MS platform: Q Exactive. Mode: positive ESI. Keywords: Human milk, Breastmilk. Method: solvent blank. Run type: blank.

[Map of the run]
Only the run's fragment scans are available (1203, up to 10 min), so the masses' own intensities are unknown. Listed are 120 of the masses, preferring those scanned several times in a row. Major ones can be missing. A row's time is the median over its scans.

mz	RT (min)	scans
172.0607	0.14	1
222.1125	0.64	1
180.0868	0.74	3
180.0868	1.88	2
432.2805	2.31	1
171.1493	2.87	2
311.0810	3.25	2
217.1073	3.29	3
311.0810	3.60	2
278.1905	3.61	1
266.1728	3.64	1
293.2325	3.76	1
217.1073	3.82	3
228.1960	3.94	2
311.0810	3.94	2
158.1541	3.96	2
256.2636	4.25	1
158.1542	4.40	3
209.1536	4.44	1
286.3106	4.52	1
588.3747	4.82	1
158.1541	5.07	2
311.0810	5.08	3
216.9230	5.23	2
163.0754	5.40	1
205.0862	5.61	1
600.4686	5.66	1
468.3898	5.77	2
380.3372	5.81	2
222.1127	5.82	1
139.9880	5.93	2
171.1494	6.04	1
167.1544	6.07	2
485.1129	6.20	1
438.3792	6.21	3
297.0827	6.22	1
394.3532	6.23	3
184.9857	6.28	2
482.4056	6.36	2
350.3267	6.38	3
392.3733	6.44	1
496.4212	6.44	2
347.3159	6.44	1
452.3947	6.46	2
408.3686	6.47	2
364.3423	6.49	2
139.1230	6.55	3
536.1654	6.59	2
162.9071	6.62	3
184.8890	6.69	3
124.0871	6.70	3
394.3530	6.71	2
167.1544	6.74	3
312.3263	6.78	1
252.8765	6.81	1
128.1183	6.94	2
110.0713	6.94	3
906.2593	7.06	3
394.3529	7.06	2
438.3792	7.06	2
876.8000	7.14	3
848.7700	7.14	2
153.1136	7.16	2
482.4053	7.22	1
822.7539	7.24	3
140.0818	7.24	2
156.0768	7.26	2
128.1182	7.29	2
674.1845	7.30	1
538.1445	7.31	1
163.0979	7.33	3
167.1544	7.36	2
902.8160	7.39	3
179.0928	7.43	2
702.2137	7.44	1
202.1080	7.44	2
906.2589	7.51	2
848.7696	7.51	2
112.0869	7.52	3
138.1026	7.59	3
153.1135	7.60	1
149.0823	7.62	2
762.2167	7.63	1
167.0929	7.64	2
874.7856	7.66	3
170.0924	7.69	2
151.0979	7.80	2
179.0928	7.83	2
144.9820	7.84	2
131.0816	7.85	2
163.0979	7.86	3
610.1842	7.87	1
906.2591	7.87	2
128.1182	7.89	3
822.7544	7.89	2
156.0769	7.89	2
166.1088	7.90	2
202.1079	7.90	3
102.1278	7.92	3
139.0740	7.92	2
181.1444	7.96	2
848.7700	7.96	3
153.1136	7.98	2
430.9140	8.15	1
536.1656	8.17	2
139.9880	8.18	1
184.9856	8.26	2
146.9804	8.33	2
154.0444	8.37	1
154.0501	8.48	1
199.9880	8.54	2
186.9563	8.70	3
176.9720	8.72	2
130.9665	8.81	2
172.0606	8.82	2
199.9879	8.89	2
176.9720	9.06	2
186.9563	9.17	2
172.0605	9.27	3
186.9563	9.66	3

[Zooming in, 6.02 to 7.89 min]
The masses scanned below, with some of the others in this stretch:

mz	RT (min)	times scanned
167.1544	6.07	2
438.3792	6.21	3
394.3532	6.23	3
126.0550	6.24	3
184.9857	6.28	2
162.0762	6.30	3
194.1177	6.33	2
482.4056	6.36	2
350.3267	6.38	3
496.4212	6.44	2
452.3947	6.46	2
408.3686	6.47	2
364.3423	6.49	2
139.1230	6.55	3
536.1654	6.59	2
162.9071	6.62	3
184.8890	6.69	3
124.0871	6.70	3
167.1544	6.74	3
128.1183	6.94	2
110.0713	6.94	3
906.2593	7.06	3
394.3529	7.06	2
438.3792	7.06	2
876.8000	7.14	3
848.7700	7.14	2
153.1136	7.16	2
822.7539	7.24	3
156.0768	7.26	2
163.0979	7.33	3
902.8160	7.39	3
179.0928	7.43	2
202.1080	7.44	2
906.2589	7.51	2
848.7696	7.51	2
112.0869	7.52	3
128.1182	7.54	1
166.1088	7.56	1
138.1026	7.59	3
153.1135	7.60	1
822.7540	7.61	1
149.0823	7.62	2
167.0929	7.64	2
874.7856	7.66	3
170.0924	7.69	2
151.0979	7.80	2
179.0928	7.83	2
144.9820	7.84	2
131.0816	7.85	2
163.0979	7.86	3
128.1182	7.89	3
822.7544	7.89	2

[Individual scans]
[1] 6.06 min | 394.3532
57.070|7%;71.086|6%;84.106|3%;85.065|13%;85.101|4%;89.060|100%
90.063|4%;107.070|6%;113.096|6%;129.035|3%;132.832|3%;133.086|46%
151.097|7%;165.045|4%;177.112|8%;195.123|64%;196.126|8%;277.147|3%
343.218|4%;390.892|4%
Ion C21H48NO5+, likely [M+NH4]+ of C21H44O5; structure open. Likely class: Organooxygen compounds.
Peaks:
- m/z 57.070 C4H9+
- m/z 71.086 C5H11+
- m/z 85.065 C5H9O+
- m/z 107.070 C4H11O3+
- m/z 113.096 C7H13O+
- m/z 151.097 C6H15O4+
- m/z 195.123 C8H19O5+ (C13H29N lost)
Candidates for C21H44O5 [M+NH4]+, with the chance of each:
- 2-[2-[2-(2-tridecoxyethoxy)ethoxy]ethoxy]ethanol, CCCCCCCCCCCCCOCCOCCOCCOCCO, p=13%
- 2-[2-[2-(2-tridecan-7-yloxyethoxy)ethoxy]ethoxy]ethanol, CCCCCCC(CCCCCC)OCCOCCOCCOCCO, p=6%
- CCCCCCCCCCCC(C)OCCOCCOCCOCCO (in silico), p=4%
- other, p=77%

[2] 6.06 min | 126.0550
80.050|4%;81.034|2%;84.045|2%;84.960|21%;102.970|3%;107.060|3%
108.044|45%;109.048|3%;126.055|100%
Ion C6H8NO2+, likely [M+H]+ of C6H7NO2; structure open. Likely class: Phenols.
Peaks:
- m/z 80.050 C5H6N+ (CH2O2 lost)
- m/z 84.045 C4H6NO+ (C2H2O lost)
- m/z 108.044 C6H6NO+ (H2O lost)
- m/z 126.055 C6H8NO2+ precursor
Candidates for C6H7NO2 [M+H]+, with the chance of each:
- 4-aminobenzene-1,3-diol, Nc1ccc(O)cc1O, p=11%
- 4-Aminocatechol, Nc1ccc(O)c(O)c1, p=11%
- 3-aminobenzene-1,2-diol, Nc1cccc(O)c1O, p=7%
- 2-aminobenzene-1,3-diol, Nc1c(O)cccc1O, p=5%
- aminohydroquinone, Nc1cc(O)ccc1O, p=4%
- other, p=62%

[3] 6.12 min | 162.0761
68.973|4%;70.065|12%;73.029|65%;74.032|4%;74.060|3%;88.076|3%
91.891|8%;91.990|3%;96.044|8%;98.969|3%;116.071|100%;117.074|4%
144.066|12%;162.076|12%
Composition C6H12NO4+; not identified further. Likely class: Carboxylic acids and derivatives.
Peaks:
- m/z 70.065 C4H8N+ (C2H4O4 lost)
- m/z 73.029 C3H5O2+ (C3H7NO2 lost)
- m/z 96.044 C5H6NO+
- m/z 116.071 C5H10NO2+ (CH2O2 lost)
- m/z 144.066 C6H10NO3+ (H2O lost)
- m/z 162.076 C6H12NO4+ precursor

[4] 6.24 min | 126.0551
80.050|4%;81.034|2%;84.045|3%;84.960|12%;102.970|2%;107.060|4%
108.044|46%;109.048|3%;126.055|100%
Ion C6H8NO2+, likely [M+H]+ of C6H7NO2; structure open. Likely class: Phenols.
Peaks:
- m/z 80.050 C5H6N+ (CH2O2 lost)
- m/z 81.034 C5H5O+ (CH3NO lost)
- m/z 84.045 C4H6NO+ (C2H2O lost)
- m/z 108.044 C6H6NO+ (H2O lost)
- m/z 126.055 C6H8NO2+ precursor
Candidates for C6H7NO2 [M+H]+, with the chance of each:
- 4-aminobenzene-1,3-diol, Nc1ccc(O)cc1O, p=11%
- 4-Aminocatechol, Nc1ccc(O)c(O)c1, p=11%
- 3-aminobenzene-1,2-diol, Nc1cccc(O)c1O, p=7%
- 2-aminobenzene-1,3-diol, Nc1c(O)cccc1O, p=5%
- aminohydroquinone, Nc1cc(O)ccc1O, p=4%
- other, p=62%

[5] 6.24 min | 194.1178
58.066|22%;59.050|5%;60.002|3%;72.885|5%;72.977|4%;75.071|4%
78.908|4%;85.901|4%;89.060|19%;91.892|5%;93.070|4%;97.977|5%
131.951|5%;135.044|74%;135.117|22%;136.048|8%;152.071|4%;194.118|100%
Composition C11H16NO2+; not identified further.
Peaks:
- m/z 58.066 C3H8N+ (C8H8O2 lost)
- m/z 59.050 C3H7O+ (C8H9NO lost)
- m/z 93.070 C7H9+ (C4H7NO2 lost)
- m/z 135.044 C8H7O2+ (C3H9N lost)
- m/z 135.117 C10H15+ (CHNO2 lost)
- m/z 152.071 C8H10NO2+ (C3H6 lost)
- m/z 194.118 C11H16NO2+ precursor
Candidates, with the chance of each:
- (3-carboxyphenyl)methyl-trimethylazanium, C[N+](C)(C)Cc1cccc(C(=O)O)c1 as [M]+, p=22%
- (4-carboxyphenyl)methyl-trimethylazanium, C[N+](C)(C)Cc1ccc(C(=O)O)cc1 as [M]+, p=17%
- 1,3-Benzodioxolylbutanamine, CCC(N)Cc1ccc2c(c1)OCO2 as [M+H]+, p=11%
- C[N+](C)(C)CC(=O)c1ccc(O)cc1 as [M]+ (in silico), p=3%
- other, p=47%

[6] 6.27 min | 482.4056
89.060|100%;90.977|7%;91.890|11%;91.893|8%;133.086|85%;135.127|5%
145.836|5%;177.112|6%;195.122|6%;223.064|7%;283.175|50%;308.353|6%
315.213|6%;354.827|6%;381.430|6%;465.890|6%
Ion C25H56NO7+, likely [M+NH4]+ of C25H52O7; structure open. Likely class: Organooxygen compounds.
Peaks:
- m/z 195.122 C8H19O5+
- m/z 283.175 C12H27O7+ (C13H29N lost)
Candidates for C25H52O7 [M+NH4]+, with the chance of each:
- CCCCCCCCCCCCCOCCOCCOCCOCCOCCOCCO, p=28%
- CCCCCCCCCCCC(C)OCCOCCOCCOCCOCCOCCO (in silico), p=6%
- other, p=66%

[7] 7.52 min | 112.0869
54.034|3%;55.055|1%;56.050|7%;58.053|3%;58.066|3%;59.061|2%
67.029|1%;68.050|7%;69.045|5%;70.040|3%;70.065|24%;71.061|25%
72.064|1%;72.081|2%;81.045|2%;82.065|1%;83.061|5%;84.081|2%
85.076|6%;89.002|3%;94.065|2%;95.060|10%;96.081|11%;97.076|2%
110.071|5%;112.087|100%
Composition C5H10N3+; not identified further.
Peaks:
- m/z 54.034 C3H4N+ (C2H6N2 lost)
- m/z 56.050 C3H6N+ (C2H4N2 lost)
- m/z 58.066 C3H8N+ (C2H2N2 lost)
- m/z 59.061 C2H7N2+ (C3H3N lost)
- m/z 68.050 C4H6N+ (CH4N2 lost)
- m/z 69.045 C3H5N2+ (C2H5N lost)
- m/z 70.065 C4H8N+ (CH2N2 lost)
- m/z 71.061 C3H7N2+ (C2H3N lost)
- m/z 72.081 C4H10N+ (CN2 lost)
- m/z 81.045 C4H5N2+ (CH5N lost)
- m/z 83.061 C4H7N2+ (CH3N lost)
- m/z 85.076 C4H9N2+ (HCN lost)
- m/z 95.060 C5H7N2+ (NH3 lost)
- m/z 112.087 C5H10N3+ precursor

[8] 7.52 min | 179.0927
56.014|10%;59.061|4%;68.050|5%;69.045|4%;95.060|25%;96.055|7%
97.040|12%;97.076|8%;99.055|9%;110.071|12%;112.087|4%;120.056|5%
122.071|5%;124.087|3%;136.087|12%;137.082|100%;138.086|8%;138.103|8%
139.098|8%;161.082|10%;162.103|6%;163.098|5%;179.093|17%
Composition C8H11N4O+; not identified further.
Peaks:
- m/z 56.014 C2H2NO+ (C6H9N3 lost)
- m/z 59.061 C2H7N2+ (C6H4N2O lost)
- m/z 68.050 C4H6N+ (C4H5N3O lost)
- m/z 95.060 C5H7N2+ (C3H4N2O lost)
- m/z 96.055 C4H6N3+ (C4H5NO lost)
- m/z 97.040 C4H5N2O+ (C4H6N2 lost)
- m/z 97.076 C5H9N2+ (C3H2N2O lost)
- m/z 99.055 C4H7N2O+ (C4H4N2 lost)
- m/z 110.071 C5H8N3+ (C3H3NO lost)
- m/z 112.087 C5H10N3+ (C3HNO lost)
- m/z 120.056 C6H6N3+ (C2H5NO lost)
- m/z 122.071 C6H8N3+ (C2H3NO lost)
- m/z 136.087 C7H10N3+ (HNCO lost)
- m/z 137.082 C6H9N4+ (C2H2O lost)
- m/z 161.082 C8H9N4+ (H2O lost)
- m/z 179.093 C8H11N4O+ precursor

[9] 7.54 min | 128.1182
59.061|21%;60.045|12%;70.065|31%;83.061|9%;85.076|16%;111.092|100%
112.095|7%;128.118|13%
Composition C6H14N3+; not identified further.
Peaks:
- m/z 59.061 C2H7N2+ (C4H7N lost)
- m/z 70.065 C4H8N+ (C2H6N2 lost)
- m/z 83.061 C4H7N2+ (C2H7N lost)
- m/z 85.076 C4H9N2+ (C2H5N lost)
- m/z 111.092 C6H11N2+ (NH3 lost)
- m/z 128.118 C6H14N3+ precursor
Candidates for C6H13N3 [M+H]+, with the chance of each:
- 2-(2-methyl-4,5-dihydroimidazol-1-yl)ethanamine, CC1=NCCN1CCN, p=10%
- other, p=90%

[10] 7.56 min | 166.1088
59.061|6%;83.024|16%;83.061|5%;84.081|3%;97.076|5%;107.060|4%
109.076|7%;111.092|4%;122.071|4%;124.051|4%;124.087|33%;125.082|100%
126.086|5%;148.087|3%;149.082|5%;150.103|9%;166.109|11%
Composition C7H12N5+; not identified further.
Peaks:
- m/z 59.061 C2H7N2+ (C5H5N3 lost)
- m/z 83.061 C4H7N2+ (C3H5N3 lost)
- m/z 97.076 C5H9N2+ (C2H3N3 lost)
- m/z 107.060 C6H7N2+ (CH5N3 lost)
- m/z 109.076 C6H9N2+ (CH3N3 lost)
- m/z 122.071 C6H8N3+ (CH4N2 lost)
- m/z 124.087 C6H10N3+ (CH2N2 lost)
- m/z 125.082 C5H9N4+ (C2H3N lost)
- m/z 149.082 C7H9N4+ (NH3 lost)
- m/z 166.109 C7H12N5+ precursor

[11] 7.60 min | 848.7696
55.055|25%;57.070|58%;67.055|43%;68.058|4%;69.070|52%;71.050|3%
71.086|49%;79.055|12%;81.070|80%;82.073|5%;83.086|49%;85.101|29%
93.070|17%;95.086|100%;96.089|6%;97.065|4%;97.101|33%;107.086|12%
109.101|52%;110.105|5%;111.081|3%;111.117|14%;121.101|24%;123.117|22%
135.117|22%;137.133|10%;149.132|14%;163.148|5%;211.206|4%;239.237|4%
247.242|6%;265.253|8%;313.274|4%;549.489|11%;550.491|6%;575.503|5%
Tentative composition C53H102NO6+.
Peaks:
- m/z 55.055 C4H7+
- m/z 57.070 C4H9+
- m/z 67.055 C5H7+
- m/z 69.070 C5H9+
- m/z 71.086 C5H11+
- m/z 79.055 C6H7+
- m/z 81.070 C6H9+
- m/z 83.086 C6H11+
- m/z 85.101 C6H13+
- m/z 93.070 C7H9+
- m/z 95.086 C7H11+
- m/z 97.101 C7H13+
- m/z 107.086 C8H11+
- m/z 109.101 C8H13+
- m/z 111.117 C8H15+
- m/z 121.101 C9H13+
- m/z 123.117 C9H15+
- m/z 135.117 C10H15+
- m/z 137.133 C10H17+
- m/z 149.132 C11H17+
- m/z 163.148 C12H19+
- m/z 211.206 C14H27O+
- m/z 239.237 C16H31O+
- m/z 247.242 C18H31+
- m/z 265.253 C18H33O+
- m/z 549.489 C35H65O4+
- m/z 575.503 C37H67O4+

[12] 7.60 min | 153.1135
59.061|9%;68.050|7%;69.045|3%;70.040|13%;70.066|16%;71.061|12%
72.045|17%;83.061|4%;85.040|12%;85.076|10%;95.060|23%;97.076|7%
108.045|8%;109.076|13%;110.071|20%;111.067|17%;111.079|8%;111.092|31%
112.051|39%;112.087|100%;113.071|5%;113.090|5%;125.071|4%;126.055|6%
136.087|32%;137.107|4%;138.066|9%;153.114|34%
Composition C7H13N4+; not identified further.
Peaks:
- m/z 59.061 C2H7N2+ (C5H6N2 lost)
- m/z 68.050 C4H6N+ (C3H7N3 lost)
- m/z 70.066 C4H8N+ (C3H5N3 lost)
- m/z 71.061 C3H7N2+ (C4H6N2 lost)
- m/z 85.076 C4H9N2+ (C3H4N2 lost)
- m/z 95.060 C5H7N2+ (C2H6N2 lost)
- m/z 97.076 C5H9N2+ (C2H4N2 lost)
- m/z 109.076 C6H9N2+ (CH4N2 lost)
- m/z 110.071 C5H8N3+ (C2H5N lost)
- m/z 111.067 C4H7N4+ (C3H6 lost)
- m/z 111.092 C6H11N2+ (CH2N2 lost)
- m/z 112.087 C5H10N3+ (C2H3N lost)
- m/z 136.087 C7H10N3+ (NH3 lost)
- m/z 153.114 C7H13N4+ precursor

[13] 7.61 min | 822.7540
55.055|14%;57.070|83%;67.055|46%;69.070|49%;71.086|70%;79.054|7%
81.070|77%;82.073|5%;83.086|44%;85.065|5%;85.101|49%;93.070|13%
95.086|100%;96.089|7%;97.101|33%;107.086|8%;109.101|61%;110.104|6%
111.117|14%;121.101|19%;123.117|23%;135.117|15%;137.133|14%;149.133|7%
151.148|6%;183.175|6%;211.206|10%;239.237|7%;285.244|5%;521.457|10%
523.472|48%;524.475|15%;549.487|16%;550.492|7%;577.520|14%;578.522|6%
Level 3: TG 48:1 | C51H96O6 | [M+NH4]+.
Peaks:
- m/z 55.055 C4H7+
- m/z 57.070 C4H9+
- m/z 67.055 C5H7+
- m/z 69.070 C5H9+
- m/z 71.086 C5H11+
- m/z 79.054 C6H7+
- m/z 81.070 C6H9+
- m/z 83.086 C6H11+
- m/z 85.065 C5H9O+
- m/z 85.101 C6H13+
- m/z 93.070 C7H9+
- m/z 95.086 C7H11+
- m/z 97.101 C7H13+
- m/z 107.086 C8H11+
- m/z 109.101 C8H13+
- m/z 111.117 C8H15+
- m/z 121.101 C9H13+
- m/z 123.117 C9H15+
- m/z 135.117 C10H15+
- m/z 137.133 C10H17+
- m/z 149.133 C11H17+
- m/z 151.148 C11H19+
- m/z 183.175 C12H23O+
- m/z 211.206 C14H27O+
- m/z 239.237 C16H31O+
- m/z 521.457 C33H61O4+
- m/z 523.472 C33H63O4+
- m/z 549.487 C35H65O4+
- m/z 577.520 C37H69O4+

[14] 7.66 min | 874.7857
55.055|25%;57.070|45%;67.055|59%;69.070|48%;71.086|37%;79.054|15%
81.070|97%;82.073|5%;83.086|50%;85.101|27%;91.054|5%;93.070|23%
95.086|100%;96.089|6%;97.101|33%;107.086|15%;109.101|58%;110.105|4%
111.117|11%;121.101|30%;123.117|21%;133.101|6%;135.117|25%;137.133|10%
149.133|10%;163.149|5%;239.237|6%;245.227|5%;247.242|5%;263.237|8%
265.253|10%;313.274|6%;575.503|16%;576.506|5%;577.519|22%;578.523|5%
Lipid: TG 52:3 (C55H100O6, [M+NH4]+). Only the total of carbons and double bonds is known.
Peaks:
- m/z 55.055 C4H7+
- m/z 57.070 C4H9+
- m/z 67.055 C5H7+
- m/z 69.070 C5H9+
- m/z 71.086 C5H11+
- m/z 79.054 C6H7+
- m/z 81.070 C6H9+
- m/z 83.086 C6H11+
- m/z 85.101 C6H13+
- m/z 91.054 C7H7+
- m/z 93.070 C7H9+
- m/z 95.086 C7H11+
- m/z 97.101 C7H13+
- m/z 107.086 C8H11+
- m/z 109.101 C8H13+
- m/z 111.117 C8H15+
- m/z 121.101 C9H13+
- m/z 123.117 C9H15+
- m/z 133.101 C10H13+
- m/z 135.117 C10H15+
- m/z 137.133 C10H17+
- m/z 149.133 C11H17+
- m/z 163.149 C12H19+
- m/z 239.237 C16H31O+
- m/z 245.227 C18H29+
- m/z 247.242 C18H31+
- m/z 263.237 C18H31O+
- m/z 265.253 C18H33O+
- m/z 313.274 C19H37O3+
- m/z 575.503 C37H67O4+
- m/z 577.519 C37H69O4+

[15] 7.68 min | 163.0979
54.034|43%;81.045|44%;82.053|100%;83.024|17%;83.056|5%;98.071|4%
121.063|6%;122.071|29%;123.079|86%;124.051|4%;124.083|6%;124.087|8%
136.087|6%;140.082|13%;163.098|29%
Composition C8H11N4+; not identified further.
Peaks:
- m/z 54.034 C3H4N+ (C5H7N3 lost)
- m/z 81.045 C4H5N2+ (C4H6N2 lost)
- m/z 98.071 C4H8N3+ (C4H3N lost)
- m/z 122.071 C6H8N3+ (C2H3N lost)
- m/z 123.079 C6H9N3+•
- m/z 124.087 C6H10N3+ (C2HN lost)
- m/z 136.087 C7H10N3+ (HCN lost)
- m/z 163.098 C8H11N4+ precursor

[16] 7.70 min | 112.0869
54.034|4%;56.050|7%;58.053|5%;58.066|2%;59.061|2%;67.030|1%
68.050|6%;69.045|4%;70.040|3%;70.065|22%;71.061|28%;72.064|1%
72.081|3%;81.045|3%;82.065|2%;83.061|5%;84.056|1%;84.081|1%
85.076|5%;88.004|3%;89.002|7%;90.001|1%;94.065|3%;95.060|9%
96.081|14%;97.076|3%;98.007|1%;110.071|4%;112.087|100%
Composition C5H10N3+; not identified further.
Peaks:
- m/z 54.034 C3H4N+ (C2H6N2 lost)
- m/z 56.050 C3H6N+ (C2H4N2 lost)
- m/z 58.066 C3H8N+ (C2H2N2 lost)
- m/z 59.061 C2H7N2+ (C3H3N lost)
- m/z 67.030 C3H3N2+ (C2H7N lost)
- m/z 68.050 C4H6N+ (CH4N2 lost)
- m/z 69.045 C3H5N2+ (C2H5N lost)
- m/z 70.065 C4H8N+ (CH2N2 lost)
- m/z 71.061 C3H7N2+ (C2H3N lost)
- m/z 72.081 C4H10N+ (CN2 lost)
- m/z 81.045 C4H5N2+ (CH5N lost)
- m/z 83.061 C4H7N2+ (CH3N lost)
- m/z 85.076 C4H9N2+ (HCN lost)
- m/z 95.060 C5H7N2+ (NH3 lost)
- m/z 112.087 C5H10N3+ precursor

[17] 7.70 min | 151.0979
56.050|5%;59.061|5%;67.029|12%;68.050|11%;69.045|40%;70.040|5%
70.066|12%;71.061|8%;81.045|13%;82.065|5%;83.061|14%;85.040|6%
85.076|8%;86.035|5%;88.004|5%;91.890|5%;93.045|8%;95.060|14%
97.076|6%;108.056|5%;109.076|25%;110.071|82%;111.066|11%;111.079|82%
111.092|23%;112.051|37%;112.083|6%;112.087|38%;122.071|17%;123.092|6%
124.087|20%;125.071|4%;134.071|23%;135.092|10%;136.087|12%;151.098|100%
Composition C7H11N4+; not identified further.
Peaks:
- m/z 56.050 C3H6N+ (C4H5N3 lost)
- m/z 59.061 C2H7N2+ (C5H4N2 lost)
- m/z 67.029 C3H3N2+ (C4H8N2 lost)
- m/z 68.050 C4H6N+ (C3H5N3 lost)
- m/z 69.045 C3H5N2+ (C4H6N2 lost)
- m/z 70.066 C4H8N+ (C3H3N3 lost)
- m/z 71.061 C3H7N2+ (C4H4N2 lost)
- m/z 81.045 C4H5N2+ (C3H6N2 lost)
- m/z 82.065 C5H8N+ (C2H3N3 lost)
- m/z 83.061 C4H7N2+ (C3H4N2 lost)
- m/z 85.076 C4H9N2+ (C3H2N2 lost)
- m/z 93.045 C5H5N2+ (C2H6N2 lost)
- m/z 95.060 C5H7N2+ (C2H4N2 lost)
- m/z 97.076 C5H9N2+ (C2H2N2 lost)
- m/z 108.056 C5H6N3+ (C2H5N lost)
- m/z 109.076 C6H9N2+ (CH2N2 lost)
- m/z 110.071 C5H8N3+ (C2H3N lost)
- m/z 111.066 C4H7N4+ (C3H4 lost)
- m/z 111.092 C6H11N2+ (CN2 lost)
- m/z 112.087 C5H10N3+ (C2HN lost)
- m/z 122.071 C6H8N3+ (CH3N lost)
- m/z 124.087 C6H10N3+ (HCN lost)
- m/z 134.071 C7H8N3+ (NH3 lost)
- m/z 151.098 C7H11N4+ precursor

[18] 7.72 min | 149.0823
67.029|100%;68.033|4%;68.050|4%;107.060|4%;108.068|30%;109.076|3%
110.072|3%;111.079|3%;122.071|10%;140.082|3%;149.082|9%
Composition C7H9N4+; not identified further.
Peaks:
- m/z 67.029 C3H3N2+ (C4H6N2 lost)
- m/z 68.050 C4H6N+ (C3H3N3 lost)
- m/z 107.060 C6H7N2+ (CH2N2 lost)
- m/z 108.068 C6H8N2+•
- m/z 122.071 C6H8N3+ (HCN lost)
- m/z 149.082 C7H9N4+ precursor

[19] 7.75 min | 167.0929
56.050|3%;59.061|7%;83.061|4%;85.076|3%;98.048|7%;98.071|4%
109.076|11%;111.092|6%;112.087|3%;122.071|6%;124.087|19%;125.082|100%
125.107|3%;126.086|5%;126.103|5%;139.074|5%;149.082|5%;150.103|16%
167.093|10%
Composition C7H11N4O+; not identified further. Likely class: Organonitrogen compounds.
Peaks:
- m/z 59.061 C2H7N2+ (C5H4N2O lost)
- m/z 83.061 C4H7N2+ (C3H4N2O lost)
- m/z 109.076 C6H9N2+ (CH2N2O lost)
- m/z 111.092 C6H11N2+ (CN2O lost)
- m/z 122.071 C6H8N3+ (CH3NO lost)
- m/z 124.087 C6H10N3+ (HNCO lost)
- m/z 125.082 C5H9N4+ (C2H2O lost)
- m/z 149.082 C7H9N4+ (H2O lost)
- m/z 167.093 C7H11N4O+ precursor

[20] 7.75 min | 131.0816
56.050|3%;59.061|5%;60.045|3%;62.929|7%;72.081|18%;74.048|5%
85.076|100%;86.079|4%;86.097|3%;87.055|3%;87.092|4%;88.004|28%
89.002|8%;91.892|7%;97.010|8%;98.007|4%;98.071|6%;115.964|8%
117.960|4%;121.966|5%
Ion C5H11N2O2+, likely [M+H]+ of C5H10N2O2; structure open. Likely class: Carboxylic acids and derivatives.
Peaks:
- m/z 59.061 C2H7N2+ (C3H4O2 lost)
- m/z 72.081 C4H10N+ (CHNO2 lost)
- m/z 85.076 C4H9N2+ (CH2O2 lost)
Candidates for C5H10N2O2 [M+H]+, with the chance of each:
- O=C(O)C1CCCNN1, p=14%
- 5-methylpyrazolidine-3-carboxylic acid, CC1CC(C(=O)O)NN1, p=13%
- piperazine-2-carboxylic acid, O=C(O)C1CNCCN1, p=8%
- 1-amino-l-proline, NN1CCCC1C(=O)O, p=5%
- other, p=60%

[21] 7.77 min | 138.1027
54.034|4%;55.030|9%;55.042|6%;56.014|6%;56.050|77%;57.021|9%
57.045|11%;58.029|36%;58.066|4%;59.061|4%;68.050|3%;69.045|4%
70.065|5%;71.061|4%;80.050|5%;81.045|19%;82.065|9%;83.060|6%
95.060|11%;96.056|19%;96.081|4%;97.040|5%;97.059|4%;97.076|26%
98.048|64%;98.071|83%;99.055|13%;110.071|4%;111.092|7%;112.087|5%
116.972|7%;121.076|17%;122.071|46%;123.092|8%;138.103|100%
Composition C7H12N3+; not identified further.
Peaks:
- m/z 54.034 C3H4N+ (C4H8N2 lost)
- m/z 55.030 C2H3N2+ (C5H9N lost)
- m/z 56.050 C3H6N+ (C4H6N2 lost)
- m/z 57.045 C2H5N2+ (C5H7N lost)
- m/z 58.066 C3H8N+ (C4H4N2 lost)
- m/z 59.061 C2H7N2+ (C5H5N lost)
- m/z 68.050 C4H6N+ (C3H6N2 lost)
- m/z 69.045 C3H5N2+ (C4H7N lost)
- m/z 70.065 C4H8N+ (C3H4N2 lost)
- m/z 71.061 C3H7N2+ (C4H5N lost)
- m/z 80.050 C5H6N+ (C2H6N2 lost)
- m/z 81.045 C4H5N2+ (C3H7N lost)
- m/z 82.065 C5H8N+ (C2H4N2 lost)
- m/z 83.060 C4H7N2+ (C3H5N lost)
- m/z 95.060 C5H7N2+ (C2H5N lost)
- m/z 96.056 C4H6N3+ (C3H6 lost)
- m/z 96.081 C6H10N+ (CH2N2 lost)
- m/z 97.076 C5H9N2+ (C2H3N lost)
- m/z 98.071 C4H8N3+ (C3H4 lost)
- m/z 110.071 C5H8N3+ (C2H4 lost)
- m/z 111.092 C6H11N2+ (HCN lost)
- m/z 112.087 C5H10N3+ (C2H2 lost)
- m/z 121.076 C7H9N2+ (NH3 lost)
- m/z 122.071 C6H8N3+ (CH4 lost)
- m/z 138.103 C7H12N3+ precursor

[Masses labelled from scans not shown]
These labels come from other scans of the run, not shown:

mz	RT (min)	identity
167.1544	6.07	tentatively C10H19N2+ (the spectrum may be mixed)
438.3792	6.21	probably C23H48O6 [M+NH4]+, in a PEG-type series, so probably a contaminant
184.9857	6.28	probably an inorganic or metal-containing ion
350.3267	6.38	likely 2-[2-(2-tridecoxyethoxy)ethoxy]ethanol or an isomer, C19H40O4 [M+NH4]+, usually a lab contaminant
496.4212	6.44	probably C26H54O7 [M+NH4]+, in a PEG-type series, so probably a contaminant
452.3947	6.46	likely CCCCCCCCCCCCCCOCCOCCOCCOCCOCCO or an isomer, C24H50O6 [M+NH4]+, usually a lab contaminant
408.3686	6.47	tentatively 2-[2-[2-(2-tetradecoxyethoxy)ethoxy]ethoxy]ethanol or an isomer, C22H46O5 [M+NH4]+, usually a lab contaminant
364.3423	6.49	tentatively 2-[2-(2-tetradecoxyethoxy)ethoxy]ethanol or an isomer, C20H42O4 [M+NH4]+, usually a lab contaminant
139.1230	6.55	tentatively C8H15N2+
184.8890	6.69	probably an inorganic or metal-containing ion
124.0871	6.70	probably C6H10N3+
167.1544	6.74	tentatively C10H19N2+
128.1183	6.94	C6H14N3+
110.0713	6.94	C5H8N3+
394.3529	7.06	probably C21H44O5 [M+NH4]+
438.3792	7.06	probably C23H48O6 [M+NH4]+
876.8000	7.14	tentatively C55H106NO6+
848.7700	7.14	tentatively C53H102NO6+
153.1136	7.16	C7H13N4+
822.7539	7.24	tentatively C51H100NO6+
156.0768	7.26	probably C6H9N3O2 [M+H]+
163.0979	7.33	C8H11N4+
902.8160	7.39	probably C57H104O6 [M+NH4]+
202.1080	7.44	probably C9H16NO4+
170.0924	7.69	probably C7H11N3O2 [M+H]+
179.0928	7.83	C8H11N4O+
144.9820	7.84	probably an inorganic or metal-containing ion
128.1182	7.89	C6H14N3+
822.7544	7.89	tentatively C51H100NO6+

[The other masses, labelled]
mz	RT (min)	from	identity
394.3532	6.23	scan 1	probably C21H44O5 [M+NH4]+, in a PEG-type series, so probably a contaminant
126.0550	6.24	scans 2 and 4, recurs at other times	probably C6H7NO2 [M+H]+ (perhaps background, or a peak's tail)
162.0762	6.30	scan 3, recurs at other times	C6H12NO4+ (perhaps background, or a peak's tail)
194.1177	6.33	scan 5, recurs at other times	C11H16NO2+ (perhaps background, or a peak's tail)
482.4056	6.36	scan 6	probably C25H52O7 [M+NH4]+, in a PEG-type series, so probably a contaminant
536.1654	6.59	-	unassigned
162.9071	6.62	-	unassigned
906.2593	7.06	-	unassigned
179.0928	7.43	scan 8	C8H11N4O+
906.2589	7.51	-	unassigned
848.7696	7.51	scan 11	tentatively C53H102NO6+
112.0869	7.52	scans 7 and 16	C5H10N3+
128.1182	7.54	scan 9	C6H14N3+
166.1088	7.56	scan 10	C7H12N5+
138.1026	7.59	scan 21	C7H12N3+
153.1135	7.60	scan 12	C7H13N4+
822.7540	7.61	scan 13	TG 48:1, C51H96O6 [M+NH4]+
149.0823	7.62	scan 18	C7H9N4+
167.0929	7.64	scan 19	C7H11N4O+
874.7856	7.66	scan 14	TG 52:3, C55H100O6 [M+NH4]+
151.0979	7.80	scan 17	C7H11N4+
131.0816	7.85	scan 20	probably C5H10N2O2 [M+H]+
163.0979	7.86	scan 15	C8H11N4+